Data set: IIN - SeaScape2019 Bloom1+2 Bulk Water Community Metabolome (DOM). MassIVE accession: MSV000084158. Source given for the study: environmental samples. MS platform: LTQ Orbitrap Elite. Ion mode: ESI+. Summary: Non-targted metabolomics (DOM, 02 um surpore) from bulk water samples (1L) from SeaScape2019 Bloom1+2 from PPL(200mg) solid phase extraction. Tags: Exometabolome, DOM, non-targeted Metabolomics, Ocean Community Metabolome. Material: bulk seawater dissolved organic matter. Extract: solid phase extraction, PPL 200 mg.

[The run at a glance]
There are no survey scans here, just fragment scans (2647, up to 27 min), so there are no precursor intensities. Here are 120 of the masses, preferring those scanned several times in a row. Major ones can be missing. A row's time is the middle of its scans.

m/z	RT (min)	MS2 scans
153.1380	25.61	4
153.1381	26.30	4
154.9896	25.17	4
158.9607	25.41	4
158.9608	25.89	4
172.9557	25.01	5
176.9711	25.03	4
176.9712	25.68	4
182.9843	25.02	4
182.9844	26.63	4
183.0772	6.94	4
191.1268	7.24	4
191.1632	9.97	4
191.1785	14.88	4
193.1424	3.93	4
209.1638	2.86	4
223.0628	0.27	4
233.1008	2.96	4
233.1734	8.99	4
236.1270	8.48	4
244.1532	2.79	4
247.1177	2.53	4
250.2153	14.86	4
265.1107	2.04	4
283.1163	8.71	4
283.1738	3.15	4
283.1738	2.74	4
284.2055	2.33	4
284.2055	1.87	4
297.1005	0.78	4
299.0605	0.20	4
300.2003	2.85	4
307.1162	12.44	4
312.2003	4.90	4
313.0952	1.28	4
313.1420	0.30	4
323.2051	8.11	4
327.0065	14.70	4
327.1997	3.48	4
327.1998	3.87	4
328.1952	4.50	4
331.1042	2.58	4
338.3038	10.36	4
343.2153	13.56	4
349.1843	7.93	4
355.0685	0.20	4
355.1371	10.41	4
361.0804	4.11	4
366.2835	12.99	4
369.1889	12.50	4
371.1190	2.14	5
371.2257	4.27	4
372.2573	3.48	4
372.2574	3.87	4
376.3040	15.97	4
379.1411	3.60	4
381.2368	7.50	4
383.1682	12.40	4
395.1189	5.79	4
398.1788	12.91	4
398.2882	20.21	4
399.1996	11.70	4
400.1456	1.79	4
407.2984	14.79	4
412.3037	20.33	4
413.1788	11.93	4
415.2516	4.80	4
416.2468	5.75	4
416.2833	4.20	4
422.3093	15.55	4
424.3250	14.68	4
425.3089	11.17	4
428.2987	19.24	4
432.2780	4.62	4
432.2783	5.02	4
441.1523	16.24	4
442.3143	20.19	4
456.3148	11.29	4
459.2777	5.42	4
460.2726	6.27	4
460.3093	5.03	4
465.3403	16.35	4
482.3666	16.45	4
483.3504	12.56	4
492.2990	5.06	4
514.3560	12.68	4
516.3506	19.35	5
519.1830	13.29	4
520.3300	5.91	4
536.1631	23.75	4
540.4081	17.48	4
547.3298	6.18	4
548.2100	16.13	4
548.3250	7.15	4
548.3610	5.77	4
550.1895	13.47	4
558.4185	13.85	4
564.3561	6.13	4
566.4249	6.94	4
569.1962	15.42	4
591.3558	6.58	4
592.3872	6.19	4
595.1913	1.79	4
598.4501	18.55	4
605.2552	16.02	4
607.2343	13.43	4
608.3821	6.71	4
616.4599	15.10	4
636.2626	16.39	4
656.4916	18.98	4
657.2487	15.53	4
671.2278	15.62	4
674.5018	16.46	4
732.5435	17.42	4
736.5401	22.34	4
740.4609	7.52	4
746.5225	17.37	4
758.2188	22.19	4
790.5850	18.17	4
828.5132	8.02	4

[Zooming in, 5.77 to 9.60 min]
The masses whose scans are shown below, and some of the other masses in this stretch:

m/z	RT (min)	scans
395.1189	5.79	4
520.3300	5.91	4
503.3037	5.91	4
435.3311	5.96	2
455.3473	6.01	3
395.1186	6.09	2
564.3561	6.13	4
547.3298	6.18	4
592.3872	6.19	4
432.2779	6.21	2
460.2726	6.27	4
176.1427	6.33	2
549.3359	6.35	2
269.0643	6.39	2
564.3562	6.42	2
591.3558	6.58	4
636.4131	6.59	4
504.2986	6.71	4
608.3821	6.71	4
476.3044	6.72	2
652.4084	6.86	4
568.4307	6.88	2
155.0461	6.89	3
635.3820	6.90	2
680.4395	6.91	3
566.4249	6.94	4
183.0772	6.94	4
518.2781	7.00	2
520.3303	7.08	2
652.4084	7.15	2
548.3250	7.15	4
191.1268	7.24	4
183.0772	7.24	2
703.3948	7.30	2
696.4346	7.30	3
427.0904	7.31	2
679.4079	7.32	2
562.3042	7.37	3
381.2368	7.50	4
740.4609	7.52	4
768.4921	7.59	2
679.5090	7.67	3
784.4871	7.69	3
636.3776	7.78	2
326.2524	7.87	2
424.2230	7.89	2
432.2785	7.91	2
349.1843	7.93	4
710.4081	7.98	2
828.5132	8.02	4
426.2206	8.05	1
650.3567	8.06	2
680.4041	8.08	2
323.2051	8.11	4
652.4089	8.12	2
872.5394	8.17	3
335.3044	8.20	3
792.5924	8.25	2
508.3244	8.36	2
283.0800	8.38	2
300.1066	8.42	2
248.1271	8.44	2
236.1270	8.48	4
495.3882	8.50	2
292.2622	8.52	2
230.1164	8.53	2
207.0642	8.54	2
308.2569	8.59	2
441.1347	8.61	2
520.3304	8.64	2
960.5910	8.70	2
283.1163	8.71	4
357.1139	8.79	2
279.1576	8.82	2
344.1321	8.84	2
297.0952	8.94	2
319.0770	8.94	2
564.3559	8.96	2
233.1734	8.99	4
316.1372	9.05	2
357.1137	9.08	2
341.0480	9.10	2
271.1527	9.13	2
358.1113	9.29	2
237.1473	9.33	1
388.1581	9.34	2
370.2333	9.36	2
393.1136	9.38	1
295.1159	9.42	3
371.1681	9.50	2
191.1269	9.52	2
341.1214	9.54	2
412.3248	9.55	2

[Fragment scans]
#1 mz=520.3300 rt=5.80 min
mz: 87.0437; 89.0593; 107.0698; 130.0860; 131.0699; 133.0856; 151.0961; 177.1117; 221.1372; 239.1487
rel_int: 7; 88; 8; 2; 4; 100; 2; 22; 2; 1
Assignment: Putatively undecaethylene glycol (C22H46O12, [M+NH4]+): OCCOCCOCCOCCOCCOCCOCCOCCOCCOCCOCCO.
Annotated peaks: 221.1372 C10H21O5+; 177.1117 C8H17O4+; 133.0856 C6H13O3+; 131.0699 C6H11O3+; 89.0593 C4H9O2+; 87.0437 C4H7O2+

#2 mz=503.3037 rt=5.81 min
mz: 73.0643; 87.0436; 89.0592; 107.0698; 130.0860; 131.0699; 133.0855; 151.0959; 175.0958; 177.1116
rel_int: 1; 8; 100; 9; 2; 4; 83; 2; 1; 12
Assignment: Elutes with scan 1, and the two masses fit one molecule, C22H46O12, as [M+NH4]+ there and [M+H]+ here. Neutral formula C22H46O12 ([M+H]+); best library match undecaethylene glycol, SMILES OCCOCCOCCOCCOCCOCCOCCOCCOCCOCCOCCO. Belongs to Organic oxygen compounds / Organooxygen compounds.
Annotated peaks: 177.1116 C8H17O4+; 175.0958 C8H15O4+; 133.0855 C6H13O3+; 131.0699 C6H11O3+; 107.0698 C4H11O3+; 89.0592 C4H9O2+; 87.0436 C4H7O2+

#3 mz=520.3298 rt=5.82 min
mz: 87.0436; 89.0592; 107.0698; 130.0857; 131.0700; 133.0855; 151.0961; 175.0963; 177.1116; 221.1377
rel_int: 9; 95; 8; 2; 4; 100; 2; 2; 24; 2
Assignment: Level 2: undecaethylene glycol | C22H46O12 | [M+NH4]+ | OCCOCCOCCOCCOCCOCCOCCOCCOCCOCCOCCO. Belongs to Organic oxygen compounds / Organooxygen compounds.
Annotated peaks: 221.1377 C10H21O5+; 177.1116 C8H17O4+; 175.0963 C8H15O4+; 133.0855 C6H13O3+; 131.0700 C6H11O3+; 89.0592 C4H9O2+; 87.0436 C4H7O2+

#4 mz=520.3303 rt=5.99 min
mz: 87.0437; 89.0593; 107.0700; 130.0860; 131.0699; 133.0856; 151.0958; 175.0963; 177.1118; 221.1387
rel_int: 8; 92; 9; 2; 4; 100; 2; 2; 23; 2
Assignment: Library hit: undecaethylene glycol; C22H46O12; [M+NH4]+; OCCOCCOCCOCCOCCOCCOCCOCCOCCOCCOCCO. Class: Organic oxygen compounds > Organooxygen compounds.
Annotated peaks: 221.1387 C10H21O5+; 177.1118 C8H17O4+; 175.0963 C8H15O4+; 133.0856 C6H13O3+; 131.0699 C6H11O3+; 89.0593 C4H9O2+; 87.0437 C4H7O2+

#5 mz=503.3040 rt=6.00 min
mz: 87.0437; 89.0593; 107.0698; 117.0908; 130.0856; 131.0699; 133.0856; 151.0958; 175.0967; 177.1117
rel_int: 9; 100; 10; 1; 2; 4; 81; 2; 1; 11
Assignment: Comes out with scan 1, and together they fit one molecule, C22H46O12, as [M+NH4]+ there and [M+H]+ here. Level 2: undecaethylene glycol | C22H46O12 | [M+H]+ | OCCOCCOCCOCCOCCOCCOCCOCCOCCOCCOCCO.
Annotated peaks: 177.1117 C8H17O4+; 175.0967 C8H15O4+; 133.0856 C6H13O3+; 131.0699 C6H11O3+; 117.0908 C6H13O2+; 107.0698 C4H11O3+; 89.0593 C4H9O2+; 87.0437 C4H7O2+

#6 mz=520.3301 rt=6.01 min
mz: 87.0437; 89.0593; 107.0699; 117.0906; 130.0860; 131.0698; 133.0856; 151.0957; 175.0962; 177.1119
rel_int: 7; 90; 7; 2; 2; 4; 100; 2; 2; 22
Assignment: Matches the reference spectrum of undecaethylene glycol. Formula C22H46O12, ion [M+NH4]+, structure C(COCCOCCOCCOCCOCCOCCOCCOCCOCCO)OCCO. Class: Organic oxygen compounds / Organooxygen compounds.
Annotated peaks: 177.1119 C8H17O4+; 175.0962 C8H15O4+; 133.0856 C6H13O3+; 131.0698 C6H11O3+; 89.0593 C4H9O2+; 87.0437 C4H7O2+

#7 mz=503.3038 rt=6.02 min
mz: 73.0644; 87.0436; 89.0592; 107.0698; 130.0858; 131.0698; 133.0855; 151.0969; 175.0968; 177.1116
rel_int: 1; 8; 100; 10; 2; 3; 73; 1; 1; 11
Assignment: This mass peaks at the same time as that of scan 1, and the two masses fit one molecule, C22H46O12, as [M+NH4]+ there and [M+H]+ here. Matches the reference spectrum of undecaethylene glycol. Formula C22H46O12, ion [M+H]+, structure OCCOCCOCCOCCOCCOCCOCCOCCOCCOCCOCCO. Class: Organic oxygen compounds > Organooxygen compounds.
Annotated peaks: 177.1116 C8H17O4+; 175.0968 C8H15O4+; 133.0855 C6H13O3+; 131.0698 C6H11O3+; 107.0698 C4H11O3+; 89.0592 C4H9O2+; 87.0436 C4H7O2+

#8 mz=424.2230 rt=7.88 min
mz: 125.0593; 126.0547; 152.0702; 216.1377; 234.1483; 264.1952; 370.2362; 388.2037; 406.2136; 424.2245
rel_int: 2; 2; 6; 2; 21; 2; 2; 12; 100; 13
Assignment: C23H35ClNO4+; most likely C23H34ClNO4 as [M+H]+. No structure assigned. A better scan would help confirm this. (p = 0.84).
Annotated peaks: 424.2245 C23H35ClNO4+ (precursor); 406.2136 C23H33ClNO3+; 388.2037 C23H31ClNO2+; 234.1483 C14H20NO2+; 152.0702 C8H10NO2+

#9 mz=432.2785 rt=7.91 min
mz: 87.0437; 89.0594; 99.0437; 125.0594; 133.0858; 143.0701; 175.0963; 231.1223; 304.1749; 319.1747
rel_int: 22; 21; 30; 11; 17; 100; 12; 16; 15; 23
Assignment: [M+NH4]+ of C18H38O10; a weak lead is Nonaethylene glycol, OCCOCCOCCOCCOCCOCCOCCOCCOCCO or something close to it. (p = 0.55).
Annotated peaks: 319.1747 C15H27O7+; 231.1223 C11H19O5+; 175.0963 C8H15O4+; 143.0701 C7H11O3+; 133.0858 C6H13O3+; 125.0594 C7H9O2+; 99.0437 C5H7O2+; 89.0594 C4H9O2+; 87.0437 C4H7O2+
Chance of each structure for C18H38O10 [M+NH4]+: Nonaethylene glycol, OCCOCCOCCOCCOCCOCCOCCOCCOCCO, p=0.25; none of these, p=0.75

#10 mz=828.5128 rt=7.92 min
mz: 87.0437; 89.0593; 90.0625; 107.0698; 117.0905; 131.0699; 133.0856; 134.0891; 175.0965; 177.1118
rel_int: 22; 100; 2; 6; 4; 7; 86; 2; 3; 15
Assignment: Likely OCCOCCOCCOCCOCCOCCOCCOCCOCCOCCOCCOCCOCCOCCOCCOCCOCCOCCO (C36H74O19, [M+NH4]+). (p = 0.70).
Annotated peaks: 177.1118 C8H17O4+; 133.0856 C6H13O3+; 131.0699 C6H11O3+; 107.0698 C4H11O3+; 89.0593 C4H9O2+; 87.0437 C4H7O2+
Chance of each structure for C36H74O19 [M+NH4]+: OCCOCCOCCOCCOCCOCCOCCOCCOCCOCCOCCOCCOCCOCCOCCOCCOCCOCCO, p=0.70; none of these, p=0.30

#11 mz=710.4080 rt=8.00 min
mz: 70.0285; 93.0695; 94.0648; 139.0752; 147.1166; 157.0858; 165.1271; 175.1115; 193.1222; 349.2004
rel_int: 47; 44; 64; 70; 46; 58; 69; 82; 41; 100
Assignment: Best ion formula, uncertain: C37H60NO12+. (p = 0.82).
Annotated peaks: 349.2004 C20H29O5+; 193.1222 C12H17O2+; 175.1115 C12H15O+; 165.1271 C11H17O+; 157.0858 C8H13O3+; 147.1166 C11H15+; 139.0752 C8H11O2+; 94.0648 C6H8N+; 93.0695 C7H9+; 70.0285 C3H4NO+

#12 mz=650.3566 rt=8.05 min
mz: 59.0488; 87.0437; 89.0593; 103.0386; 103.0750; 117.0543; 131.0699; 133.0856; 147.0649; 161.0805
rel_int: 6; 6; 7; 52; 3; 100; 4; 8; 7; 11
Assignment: Likely COC(=O)COCCOCCOCCOCCOCCOCCOCCOCCOCCOCCOCCOCC(=O)O (C27H52O16, [M+NH4]+). (p = 0.71).
Annotated peaks: 161.0805 C7H13O4+; 147.0649 C6H11O4+; 133.0856 C6H13O3+; 131.0699 C6H11O3+; 117.0543 C5H9O3+; 103.0386 C4H7O3+; 89.0593 C4H9O2+; 87.0437 C4H7O2+; 59.0488 C3H7O+
Chance of each structure for C27H52O16 [M+NH4]+: COC(=O)COCCOCCOCCOCCOCCOCCOCCOCCOCCOCCOCCOCC(=O)O, p=0.71; none of these, p=0.29

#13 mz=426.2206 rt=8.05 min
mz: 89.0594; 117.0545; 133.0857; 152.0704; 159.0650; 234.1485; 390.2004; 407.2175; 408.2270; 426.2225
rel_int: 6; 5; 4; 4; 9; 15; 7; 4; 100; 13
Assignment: Small ions: 159.0650 C7H11O4+, 117.0545 C5H9O3+, 89.0594 C4H9O2+. No formula scored well. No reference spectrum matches.

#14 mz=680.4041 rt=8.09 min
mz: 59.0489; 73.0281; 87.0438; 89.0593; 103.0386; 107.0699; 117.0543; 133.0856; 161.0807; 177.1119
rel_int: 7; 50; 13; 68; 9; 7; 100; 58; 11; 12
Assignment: C29H62NO16+; most likely C29H58O16 as [M+NH4]+. No structure assigned. (p = 0.87). Likely class: Carboxylic acids and derivatives.
Annotated peaks: 177.1119 C8H17O4+; 161.0807 C7H13O4+; 133.0856 C6H13O3+; 117.0543 C5H9O3+; 107.0699 C4H11O3+; 103.0386 C4H7O3+; 89.0593 C4H9O2+; 87.0438 C4H7O2+; 73.0281 C3H5O2+; 59.0489 C3H7O+
Chance of each structure for C29H58O16 [M+NH4]+: O=COCCOCCOCCOCCOCCOCCOCCOCCOCCOCCOCCOCCOCCOCCO (in silico), p=0.18; O=C(O)CCOCCOCCOCCOCCOCCOCCOCCOCCOCCOCCOCCOCCOCCO, p=0.07; COC(=O)COCCOCCOCCOCCOCCOCCOCCOCCOCCOCCOCCOCCOCCO, p=0.04; none of these, p=0.71

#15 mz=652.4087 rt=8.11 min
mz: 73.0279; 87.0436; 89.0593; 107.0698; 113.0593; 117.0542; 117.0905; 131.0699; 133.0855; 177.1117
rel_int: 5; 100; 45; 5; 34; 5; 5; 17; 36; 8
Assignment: [M+NH4]+ of C28H58O15; best candidate, uncertain: HO-PEG14-OH, OCCOCCOCCOCCOCCOCCOCCOCCOCCOCCOCCOCCOCCOCCO. (p = 0.69). Likely class: Organooxygen compounds.
Annotated peaks: 177.1117 C8H17O4+; 133.0855 C6H13O3+; 131.0699 C6H11O3+; 117.0905 C6H13O2+; 117.0542 C5H9O3+; 113.0593 C6H9O2+; 107.0698 C4H11O3+; 89.0593 C4H9O2+; 87.0436 C4H7O2+; 73.0279 C3H5O2+
Chance of each structure for C28H58O15 [M+NH4]+: HO-PEG14-OH, OCCOCCOCCOCCOCCOCCOCCOCCOCCOCCOCCOCCOCCOCCO, p=0.69; none of these, p=0.31

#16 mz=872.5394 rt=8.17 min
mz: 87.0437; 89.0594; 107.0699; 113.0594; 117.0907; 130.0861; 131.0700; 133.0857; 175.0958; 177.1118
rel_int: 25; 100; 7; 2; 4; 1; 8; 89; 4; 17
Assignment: C38H82NO20+; most likely C38H78O20 as [M+NH4]+. No structure assigned. (p = 0.92). Likely class: Organooxygen compounds.
Annotated peaks: 177.1118 C8H17O4+; 133.0857 C6H13O3+; 131.0700 C6H11O3+; 117.0907 C6H13O2+; 107.0699 C4H11O3+; 89.0594 C4H9O2+; 87.0437 C4H7O2+
Chance of each structure for C38H78O20 [M+NH4]+: OCCOCCOCCOCCOCCOCCOCCOCCOCCOCCOCCOCCOCCOCCOCCOCCOCCOCCOCCO, p=0.61; none of these, p=0.39

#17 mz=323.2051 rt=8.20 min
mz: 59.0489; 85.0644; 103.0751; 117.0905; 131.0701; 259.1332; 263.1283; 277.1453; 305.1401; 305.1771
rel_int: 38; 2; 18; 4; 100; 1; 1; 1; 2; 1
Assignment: C15H31O7+; most likely C15H30O7 as [M+H]+. No structure assigned. (p = 0.98). Likely class: Organooxygen compounds.
Annotated peaks: 131.0701 C6H11O3+; 103.0751 C5H11O2+; 59.0489 C3H7O+
Chance of each structure for C15H30O7 [M+H]+: CC(O)COC(C)COC(C)COC(C)COC(C)C(=O)O (in silico), p=0.16; CC(O)COC(C)COC(C)COC(C)COCCC(=O)O, p=0.03; none of these, p=0.81

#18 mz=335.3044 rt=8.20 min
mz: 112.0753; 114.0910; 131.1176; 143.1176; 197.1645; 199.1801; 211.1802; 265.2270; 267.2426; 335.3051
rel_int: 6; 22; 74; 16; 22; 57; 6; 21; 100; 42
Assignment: C21H39N2O+; most likely C21H38N2O as [M+H]+. No structure assigned. (p = 0.87).
Annotated peaks: 335.3051 C21H39N2O+ (precursor); 267.2426 C16H31N2O+; 265.2270 C16H29N2O+; 211.1802 C12H23N2O+; 199.1801 C11H23N2O+; 197.1645 C11H21N2O+; 143.1176 C7H15N2O+; 131.1176 C6H15N2O+; 114.0910 C6H12NO+; 112.0753 C6H10NO+
Chance of each structure for C21H38N2O [M+H]+: CC(=O)NCCCCN(CC=C(C)C)CC=C(C)CCC=C(C)C (in silico), p=0.15; none of these, p=0.85

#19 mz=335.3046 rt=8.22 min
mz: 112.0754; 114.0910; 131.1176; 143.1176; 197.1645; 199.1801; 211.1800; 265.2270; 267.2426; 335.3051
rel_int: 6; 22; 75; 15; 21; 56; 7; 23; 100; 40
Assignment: C21H39N2O+; most likely C21H38N2O as [M+H]+. No structure assigned. (p = 0.87).
Annotated peaks: 335.3051 C21H39N2O+ (precursor); 267.2426 C16H31N2O+; 265.2270 C16H29N2O+; 211.1800 C12H23N2O+; 199.1801 C11H23N2O+; 197.1645 C11H21N2O+; 143.1176 C7H15N2O+; 131.1176 C6H15N2O+; 114.0910 C6H12NO+; 112.0754 C6H10NO+
Chance of each structure for C21H38N2O [M+H]+: CC(=O)NCCCCN(CC=C(C)C)CC=C(C)CCC=C(C)C (in silico), p=0.15; none of these, p=0.85

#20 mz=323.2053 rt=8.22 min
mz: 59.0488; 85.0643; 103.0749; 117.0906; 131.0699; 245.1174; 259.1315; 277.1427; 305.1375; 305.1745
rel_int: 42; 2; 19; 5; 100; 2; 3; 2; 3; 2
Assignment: C15H31O7+; most likely C15H30O7 as [M+H]+. No structure assigned. (p = 0.96).
Annotated peaks: 131.0699 C6H11O3+; 117.0906 C6H13O2+; 103.0749 C5H11O2+; 59.0488 C3H7O+
Chance of each structure for C15H30O7 [M+H]+: CC(O)COC(C)COC(C)COC(C)COC(C)C(=O)O (in silico), p=0.16; CC(O)COC(C)COC(C)COC(C)COCCC(=O)O, p=0.03; none of these, p=0.81

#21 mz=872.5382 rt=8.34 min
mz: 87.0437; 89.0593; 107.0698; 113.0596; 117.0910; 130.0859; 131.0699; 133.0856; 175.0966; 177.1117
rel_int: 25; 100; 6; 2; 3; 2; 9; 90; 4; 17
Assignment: C38H82NO20+; most likely C38H78O20 as [M+NH4]+. No structure assigned. (p = 0.92). Likely class: Organooxygen compounds.
Annotated peaks: 177.1117 C8H17O4+; 133.0856 C6H13O3+; 131.0699 C6H11O3+; 107.0698 C4H11O3+; 89.0593 C4H9O2+; 87.0437 C4H7O2+
Chance of each structure for C38H78O20 [M+NH4]+: OCCOCCOCCOCCOCCOCCOCCOCCOCCOCCOCCOCCOCCOCCOCCOCCOCCOCCOCCO, p=0.61; none of these, p=0.39

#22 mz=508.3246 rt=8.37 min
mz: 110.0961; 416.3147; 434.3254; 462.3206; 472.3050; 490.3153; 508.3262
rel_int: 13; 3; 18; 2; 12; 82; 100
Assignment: Composition C28H46NO7+; not identified further. (p = 1.00).
Annotated peaks: 508.3262 C28H46NO7+ (precursor); 490.3153 C28H44NO6+; 472.3050 C28H42NO5+; 434.3254 C26H44NO4+; 110.0961 C7H12N+

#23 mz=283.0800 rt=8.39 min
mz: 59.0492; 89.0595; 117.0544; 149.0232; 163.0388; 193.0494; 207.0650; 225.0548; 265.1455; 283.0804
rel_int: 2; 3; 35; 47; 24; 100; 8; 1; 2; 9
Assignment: Composition C13H15O7+; not identified further. (p = 0.95). Likely class: Benzene and substituted derivatives.
Annotated peaks: 283.0804 C13H15O7+ (precursor); 207.0650 C11H11O4+; 193.0494 C10H9O4+; 163.0388 C9H7O3+; 149.0232 C8H5O3+; 117.0544 C5H9O3+

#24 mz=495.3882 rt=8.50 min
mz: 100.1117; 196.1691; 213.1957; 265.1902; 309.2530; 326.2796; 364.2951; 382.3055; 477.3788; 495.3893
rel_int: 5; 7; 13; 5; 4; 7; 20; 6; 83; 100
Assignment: C27H51N4O4+; most likely C27H50N4O4 as [M+H]+. No structure assigned. (p = 0.90).
Annotated peaks: 495.3893 C27H51N4O4+ (precursor); 477.3788 C27H49N4O3+; 382.3055 C21H40N3O3+; 364.2951 C21H38N3O2+; 326.2796 C18H36N3O2+; 309.2530 C18H33N2O2+; 265.1902 C15H25N2O2+; 213.1957 C12H25N2O+; 196.1691 C12H22NO+; 100.1117 C6H14N+

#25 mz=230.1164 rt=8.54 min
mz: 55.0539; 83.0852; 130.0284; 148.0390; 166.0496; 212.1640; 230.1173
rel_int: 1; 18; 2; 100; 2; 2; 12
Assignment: Composition C14H16NO2+; not identified further. (p = 1.00).
Annotated peaks: 230.1173 C14H16NO2+ (precursor); 148.0390 C8H6NO2+; 83.0852 C6H11+
Chance of each structure: 2-cyclohexylisoindole-1,3-dione, O=C1c2ccccc2C(=O)N1C1CCCCC1 as [M+H]+, p=0.46; 2-(cyclohexylcarbamoyl)benzoic acid, O=C(O)c1ccccc1C(=O)NC1CCCCC1 as [M+H-H2O]+, p=0.03; none of these, p=0.51

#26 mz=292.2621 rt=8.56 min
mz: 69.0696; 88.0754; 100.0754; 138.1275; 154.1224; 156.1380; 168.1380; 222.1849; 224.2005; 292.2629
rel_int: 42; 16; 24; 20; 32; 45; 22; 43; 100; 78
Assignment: Composition C19H34NO+; not identified further. (p = 0.99).
Annotated peaks: 292.2629 C19H34NO+ (precursor); 224.2005 C14H26NO+; 222.1849 C14H24NO+; 168.1380 C10H18NO+; 156.1380 C9H18NO+; 154.1224 C9H16NO+; 138.1275 C9H16N+; 100.0754 C5H10NO+; 88.0754 C4H10NO+; 69.0696 C5H9+

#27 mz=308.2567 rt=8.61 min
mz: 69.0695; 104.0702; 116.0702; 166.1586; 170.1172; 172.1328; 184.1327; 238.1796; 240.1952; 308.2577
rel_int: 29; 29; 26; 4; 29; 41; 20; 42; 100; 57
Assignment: Composition C19H34NO2+; not identified further. (p = 1.00).
Annotated peaks: 308.2577 C19H34NO2+ (precursor); 240.1952 C14H26NO2+; 238.1796 C14H24NO2+; 184.1327 C10H18NO2+; 172.1328 C9H18NO2+; 170.1172 C9H16NO2+; 166.1586 C11H20N+; 116.0702 C5H10NO2+; 104.0702 C4H10NO2+; 69.0695 C5H9+

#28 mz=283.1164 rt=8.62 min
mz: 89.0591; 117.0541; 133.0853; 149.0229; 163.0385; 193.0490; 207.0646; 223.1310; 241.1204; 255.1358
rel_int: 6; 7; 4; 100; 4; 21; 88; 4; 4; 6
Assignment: C14H19O6+; most likely C14H18O6 as [M+H]+. No structure assigned. (p = 0.96). Likely class: Benzene and substituted derivatives.
Annotated peaks: 207.0646 C11H11O4+; 193.0490 C10H9O4+; 149.0229 C8H5O3+; 133.0853 C6H13O3+; 117.0541 C5H9O3+; 89.0591 C4H9O2+
Chance of each structure for C14H18O6 [M+H]+: Bis(2-methoxyethyl) phthalate, COCCOC(=O)c1ccccc1C(=O)OCCOC, p=0.29; bis(2-hydroxypropyl) benzene-1,2-dicarboxylate, CC(O)COC(=O)c1ccccc1C(=O)OCC(C)O, p=0.20; bis(3-hydroxypropyl) benzene-1,2-dicarboxylate, O=C(OCCCO)c1ccccc1C(=O)OCCCO, p=0.10; none of these, p=0.41

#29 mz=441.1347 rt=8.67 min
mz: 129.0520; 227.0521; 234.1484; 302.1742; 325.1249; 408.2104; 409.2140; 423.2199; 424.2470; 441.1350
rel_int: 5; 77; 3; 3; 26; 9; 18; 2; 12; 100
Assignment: C18H26NaO11+; most likely C18H26O11 as [M+Na]+. No structure assigned. (p = 0.94). Likely class: Carboxylic acids and derivatives.
Annotated peaks: 441.1350 C18H26NaO11+ (precursor); 325.1249 C14H22NaO7+; 227.0521 C8H12NaO6+; 129.0520 C4H10NaO3+

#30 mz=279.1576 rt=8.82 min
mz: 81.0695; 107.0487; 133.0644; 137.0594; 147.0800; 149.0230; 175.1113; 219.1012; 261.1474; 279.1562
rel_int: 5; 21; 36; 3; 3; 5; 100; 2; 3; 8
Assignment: C16H23O4+; most likely C16H22O4 as [M+H]+. No structure assigned. (p = 0.87).
Annotated peaks: 279.1562 C16H23O4+ (precursor); 175.1113 C12H15O+; 149.0230 C8H5O3+; 133.0644 C9H9O+; 107.0487 C7H7O+; 81.0695 C6H9+

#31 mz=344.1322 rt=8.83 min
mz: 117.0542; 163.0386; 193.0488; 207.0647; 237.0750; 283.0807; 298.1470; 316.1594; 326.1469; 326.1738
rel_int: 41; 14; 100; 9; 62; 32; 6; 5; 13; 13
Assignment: C15H22NO8+; most likely C15H18O8 as [M+NH4]+. No structure assigned. (p = 0.98).
Annotated peaks: 283.0807 C13H15O7+; 237.0750 C12H13O5+; 207.0647 C11H11O4+; 193.0488 C10H9O4+; 163.0386 C9H7O3+; 117.0542 C5H9O3+

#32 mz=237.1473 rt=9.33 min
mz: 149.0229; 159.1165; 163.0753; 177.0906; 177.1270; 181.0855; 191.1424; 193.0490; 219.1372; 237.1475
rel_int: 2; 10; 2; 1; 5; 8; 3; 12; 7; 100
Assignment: C14H21O3+; most likely C14H20O3 as [M+H]+. No structure assigned. (p = 0.97).
Annotated peaks: 237.1475 C14H21O3+ (precursor); 219.1372 C14H19O2+; 191.1424 C13H19O+; 181.0855 C10H13O3+; 177.1270 C12H17O+; 177.0906 C11H13O2+; 163.0753 C10H11O2+; 159.1165 C12H15+

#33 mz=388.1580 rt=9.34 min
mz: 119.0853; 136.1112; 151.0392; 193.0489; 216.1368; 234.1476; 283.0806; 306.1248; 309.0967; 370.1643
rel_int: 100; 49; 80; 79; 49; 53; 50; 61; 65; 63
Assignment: Composition C17H26NO9+; not identified further. (p = 0.96). Likely class: Benzene and substituted derivatives. A better scan would help confirm this.
Annotated peaks: 309.0967 C15H17O7+; 283.0806 C13H15O7+; 234.1476 C14H20NO2+; 216.1368 C14H18NO+; 193.0489 C10H9O4+; 151.0392 C8H7O3+; 119.0853 C9H11+

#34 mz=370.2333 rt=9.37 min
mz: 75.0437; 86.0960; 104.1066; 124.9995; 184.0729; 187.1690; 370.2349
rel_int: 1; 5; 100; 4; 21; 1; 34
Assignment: Tentatively the lipid LPC O-8:0 (C16H36NO6P, [M+H]+). (p = 0.74).
Annotated peaks: 370.2349 C16H37NO6P+ (precursor); 184.0729 C5H15NO4P+; 104.1066 C5H14NO+; 86.0960 C5H12N+

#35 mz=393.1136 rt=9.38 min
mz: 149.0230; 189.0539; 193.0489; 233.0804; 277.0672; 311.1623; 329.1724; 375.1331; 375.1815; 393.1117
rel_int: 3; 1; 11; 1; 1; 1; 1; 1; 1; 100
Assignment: Candidate ion formulas, none certain: C23H21O4S+ 0.55; C17H22NaO9+ 0.32. Top candidate: [M+H]+ of C23H20O4S. Under C23H21O4S+: fragments: 277.0672 C18H13OS+, 233.0804 C13H13O4+, 193.0489 C10H9O4+, 189.0539 C11H9O3+, 149.0230 C8H5O3+. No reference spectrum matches.

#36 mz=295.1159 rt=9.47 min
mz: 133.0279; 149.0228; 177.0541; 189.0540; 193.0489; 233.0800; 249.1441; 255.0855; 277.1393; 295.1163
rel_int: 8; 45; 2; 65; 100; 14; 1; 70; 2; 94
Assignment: Composition C15H19O6+; not identified further. (p = 0.99). Likely class: Benzene and substituted derivatives.
Annotated peaks: 295.1163 C15H19O6+ (precursor); 255.0855 C12H15O6+; 233.0800 C13H13O4+; 193.0489 C10H9O4+; 189.0540 C11H9O3+; 149.0228 C8H5O3+; 133.0279 C8H5O2+

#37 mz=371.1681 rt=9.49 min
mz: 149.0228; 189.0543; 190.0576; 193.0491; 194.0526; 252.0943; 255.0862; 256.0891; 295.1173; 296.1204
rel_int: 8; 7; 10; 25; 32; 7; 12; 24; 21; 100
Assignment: Composition C18H27O8+; not identified further. A better scan would help confirm this. Much of the strong signal is not assigned to this ion.

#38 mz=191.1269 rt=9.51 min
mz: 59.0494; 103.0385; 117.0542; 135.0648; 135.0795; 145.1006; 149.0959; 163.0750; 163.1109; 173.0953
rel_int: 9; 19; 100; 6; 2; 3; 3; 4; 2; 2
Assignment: C9H19O4+; most likely C9H18O4 as [M+H]+. No structure assigned. (p = 0.95).
Annotated peaks: 135.0648 C5H11O4+; 117.0542 C5H9O3+; 103.0385 C4H7O3+; 59.0494 C3H7O+

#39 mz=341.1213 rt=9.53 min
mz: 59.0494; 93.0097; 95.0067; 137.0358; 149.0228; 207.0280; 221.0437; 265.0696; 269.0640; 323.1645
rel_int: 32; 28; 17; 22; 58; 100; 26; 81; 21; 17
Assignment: C16H21O8+; most likely C16H20O8 as [M+H]+. No structure assigned. (p = 0.79).
Annotated peaks: 269.0640 C12H13O7+; 265.0696 C13H13O6+; 221.0437 C11H9O5+; 207.0280 C10H7O5+; 149.0228 C8H5O3+; 59.0494 C3H7O+

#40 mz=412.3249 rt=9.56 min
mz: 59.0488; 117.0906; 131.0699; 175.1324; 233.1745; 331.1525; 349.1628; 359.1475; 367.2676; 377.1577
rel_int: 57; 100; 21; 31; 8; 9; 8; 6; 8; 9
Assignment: C20H46NO7+; most likely C20H42O7 as [M+NH4]+. No structure assigned. (p = 0.94). Likely class: Organooxygen compounds.
Annotated peaks: 367.2676 C18H39O7+; 175.1324 C9H19O3+; 131.0699 C6H11O3+; 117.0906 C6H13O2+; 59.0488 C3H7O+
Chance of each structure for C20H42O7 [M+NH4]+: CCOC(C)COC(C)COC(C)COC(C)COC(C)COC(C)CO, p=0.34; CCOCC(C)OCC(C)OCC(C)OCC(C)OCC(C)OCC(C)O, p=0.19; none of these, p=0.47

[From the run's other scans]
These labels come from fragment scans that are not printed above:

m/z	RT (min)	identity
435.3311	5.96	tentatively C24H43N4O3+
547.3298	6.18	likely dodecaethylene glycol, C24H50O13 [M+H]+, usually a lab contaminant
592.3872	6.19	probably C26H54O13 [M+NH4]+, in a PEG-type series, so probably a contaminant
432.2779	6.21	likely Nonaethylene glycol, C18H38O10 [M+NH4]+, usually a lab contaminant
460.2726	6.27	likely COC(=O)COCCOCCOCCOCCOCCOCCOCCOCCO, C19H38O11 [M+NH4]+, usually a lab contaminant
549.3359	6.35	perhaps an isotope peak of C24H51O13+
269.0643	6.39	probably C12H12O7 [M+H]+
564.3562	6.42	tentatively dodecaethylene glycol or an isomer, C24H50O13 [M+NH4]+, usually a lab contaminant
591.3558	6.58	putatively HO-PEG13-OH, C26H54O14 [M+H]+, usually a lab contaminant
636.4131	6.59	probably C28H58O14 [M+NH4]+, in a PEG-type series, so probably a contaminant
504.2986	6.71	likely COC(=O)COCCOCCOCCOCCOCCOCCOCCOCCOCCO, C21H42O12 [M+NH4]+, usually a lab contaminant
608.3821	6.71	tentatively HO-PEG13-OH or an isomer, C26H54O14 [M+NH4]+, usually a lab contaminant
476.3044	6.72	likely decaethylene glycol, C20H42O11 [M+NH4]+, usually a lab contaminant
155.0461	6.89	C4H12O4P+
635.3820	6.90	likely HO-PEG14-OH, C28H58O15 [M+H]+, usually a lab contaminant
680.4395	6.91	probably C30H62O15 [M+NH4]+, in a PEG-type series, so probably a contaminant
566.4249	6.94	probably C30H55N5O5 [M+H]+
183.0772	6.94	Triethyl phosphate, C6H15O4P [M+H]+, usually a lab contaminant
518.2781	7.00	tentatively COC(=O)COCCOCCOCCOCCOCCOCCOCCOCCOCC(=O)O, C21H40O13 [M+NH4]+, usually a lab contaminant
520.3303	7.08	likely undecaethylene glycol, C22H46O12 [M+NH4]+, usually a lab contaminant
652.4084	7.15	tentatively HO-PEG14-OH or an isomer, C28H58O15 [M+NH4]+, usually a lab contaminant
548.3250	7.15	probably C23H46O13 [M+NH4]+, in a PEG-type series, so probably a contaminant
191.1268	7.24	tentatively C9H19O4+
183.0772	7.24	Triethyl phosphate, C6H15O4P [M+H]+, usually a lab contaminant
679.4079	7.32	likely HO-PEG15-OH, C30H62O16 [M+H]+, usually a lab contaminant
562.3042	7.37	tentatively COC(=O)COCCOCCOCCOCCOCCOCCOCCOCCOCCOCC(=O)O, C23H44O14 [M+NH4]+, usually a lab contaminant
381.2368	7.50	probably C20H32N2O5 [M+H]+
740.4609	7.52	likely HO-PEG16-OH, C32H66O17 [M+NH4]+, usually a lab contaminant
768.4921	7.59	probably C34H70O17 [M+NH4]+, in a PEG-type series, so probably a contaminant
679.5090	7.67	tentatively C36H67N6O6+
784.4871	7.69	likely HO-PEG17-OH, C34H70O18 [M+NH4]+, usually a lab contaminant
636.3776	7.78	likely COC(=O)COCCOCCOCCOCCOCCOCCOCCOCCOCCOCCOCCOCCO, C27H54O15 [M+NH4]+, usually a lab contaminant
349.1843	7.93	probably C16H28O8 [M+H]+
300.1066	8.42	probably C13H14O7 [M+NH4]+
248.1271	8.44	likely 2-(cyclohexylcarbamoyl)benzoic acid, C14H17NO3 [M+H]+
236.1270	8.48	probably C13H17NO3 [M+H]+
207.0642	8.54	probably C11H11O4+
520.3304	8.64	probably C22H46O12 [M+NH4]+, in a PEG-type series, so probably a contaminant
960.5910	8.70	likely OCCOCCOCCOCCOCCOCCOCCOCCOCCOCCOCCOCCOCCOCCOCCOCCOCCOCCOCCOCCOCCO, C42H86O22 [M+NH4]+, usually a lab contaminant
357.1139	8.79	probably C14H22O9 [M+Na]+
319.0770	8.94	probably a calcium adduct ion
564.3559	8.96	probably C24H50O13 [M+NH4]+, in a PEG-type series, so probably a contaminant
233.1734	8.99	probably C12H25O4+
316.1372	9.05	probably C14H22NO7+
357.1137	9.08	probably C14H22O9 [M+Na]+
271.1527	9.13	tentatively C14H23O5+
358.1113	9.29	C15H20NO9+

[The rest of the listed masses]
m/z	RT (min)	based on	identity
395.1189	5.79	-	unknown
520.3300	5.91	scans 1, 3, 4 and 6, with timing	probably [M+NH4]+ of the molecule that gives 503.3037 (putatively undecaethylene glycol), usually a lab contaminant
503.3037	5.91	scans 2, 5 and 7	putatively undecaethylene glycol, C22H46O12 [M+H]+, usually a lab contaminant
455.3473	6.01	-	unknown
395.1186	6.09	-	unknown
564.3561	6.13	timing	probably [M+NH4]+ of the molecule that gives 547.3298 (likely dodecaethylene glycol), usually a lab contaminant
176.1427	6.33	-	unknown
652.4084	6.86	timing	probably [M+NH4]+ of the molecule that gives 635.3820 (likely HO-PEG14-OH), usually a lab contaminant
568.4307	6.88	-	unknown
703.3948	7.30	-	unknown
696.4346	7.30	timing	probably [M+NH4]+ of the molecule that gives 679.4079 (likely HO-PEG15-OH), usually a lab contaminant
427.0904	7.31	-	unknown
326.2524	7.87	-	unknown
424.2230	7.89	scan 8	probably C23H34ClNO4 [M+H]+
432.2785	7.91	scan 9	tentatively Nonaethylene glycol or an isomer, C18H38O10 [M+NH4]+, usually a lab contaminant
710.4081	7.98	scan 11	tentatively C37H60NO12+
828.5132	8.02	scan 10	likely OCCOCCOCCOCCOCCOCCOCCOCCOCCOCCOCCOCCOCCOCCOCCOCCOCCOCCO, C36H74O19 [M+NH4]+, usually a lab contaminant
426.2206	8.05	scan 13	unknown
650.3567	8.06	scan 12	likely COC(=O)COCCOCCOCCOCCOCCOCCOCCOCCOCCOCCOCCOCC(=O)O, C27H52O16 [M+NH4]+, usually a lab contaminant
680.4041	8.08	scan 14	probably C29H58O16 [M+NH4]+, in a PEG-type series, so probably a contaminant
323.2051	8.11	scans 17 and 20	probably C15H30O7 [M+H]+
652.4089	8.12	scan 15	tentatively HO-PEG14-OH, C28H58O15 [M+NH4]+, usually a lab contaminant
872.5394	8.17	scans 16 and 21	probably C38H78O20 [M+NH4]+, in a PEG-type series, so probably a contaminant
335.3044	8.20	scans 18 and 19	probably C21H38N2O [M+H]+
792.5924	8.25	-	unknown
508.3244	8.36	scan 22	C28H46NO7+
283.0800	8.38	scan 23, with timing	probably [M+H]+ of the molecule that gives 300.1066 (C13H14O7)
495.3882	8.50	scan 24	probably C27H50N4O4 [M+H]+
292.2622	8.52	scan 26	C19H34NO+
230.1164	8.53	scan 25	C14H16NO2+
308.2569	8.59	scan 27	C19H34NO2+
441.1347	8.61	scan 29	probably C18H26O11 [M+Na]+
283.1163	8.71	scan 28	probably C14H18O6 [M+H]+
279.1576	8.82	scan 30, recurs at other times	probably C16H22O4 [M+H]+ (perhaps background, or a peak's tail)
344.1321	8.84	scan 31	probably C15H18O8 [M+NH4]+
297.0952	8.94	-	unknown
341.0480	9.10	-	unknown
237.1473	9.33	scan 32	probably C14H20O3 [M+H]+
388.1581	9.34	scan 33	probably C17H26NO9+
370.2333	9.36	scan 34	tentatively LPC O-8:0, C16H36NO6P [M+H]+
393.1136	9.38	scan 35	unknown
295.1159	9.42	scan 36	C15H19O6+
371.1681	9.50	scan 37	probably C18H27O8+ (the spectrum may be mixed)
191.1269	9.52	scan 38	probably C9H18O4 [M+H]+
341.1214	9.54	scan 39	probably C16H20O8 [M+H]+
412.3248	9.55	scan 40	probably C20H42O7 [M+NH4]+

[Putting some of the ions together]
- At 5.91 min, 2 masses probably come from one molecule, putatively undecaethylene glycol (C22H46O12), usually a lab contaminant: 503.3037 [M+H]+ and 520.3300 [M+NH4]+.
- At 6.18 min, 2 masses probably come from one molecule, likely dodecaethylene glycol (C24H50O13), usually a lab contaminant: 547.3298 [M+H]+ and 564.3561 [M+NH4]+.
- At 6.90 min, 2 masses probably come from one molecule, likely HO-PEG14-OH (C28H58O15), usually a lab contaminant: 635.3820 [M+H]+ and 652.4084 [M+NH4]+.
- At 7.32 min, 2 masses probably come from one molecule, likely HO-PEG15-OH (C30H62O16), usually a lab contaminant: 679.4079 [M+H]+ and 696.4346 [M+NH4]+.
- At 8.42 min, 2 masses probably come from one molecule, C13H14O7: 300.1066 [M+NH4]+ and 283.0800 [M+H]+.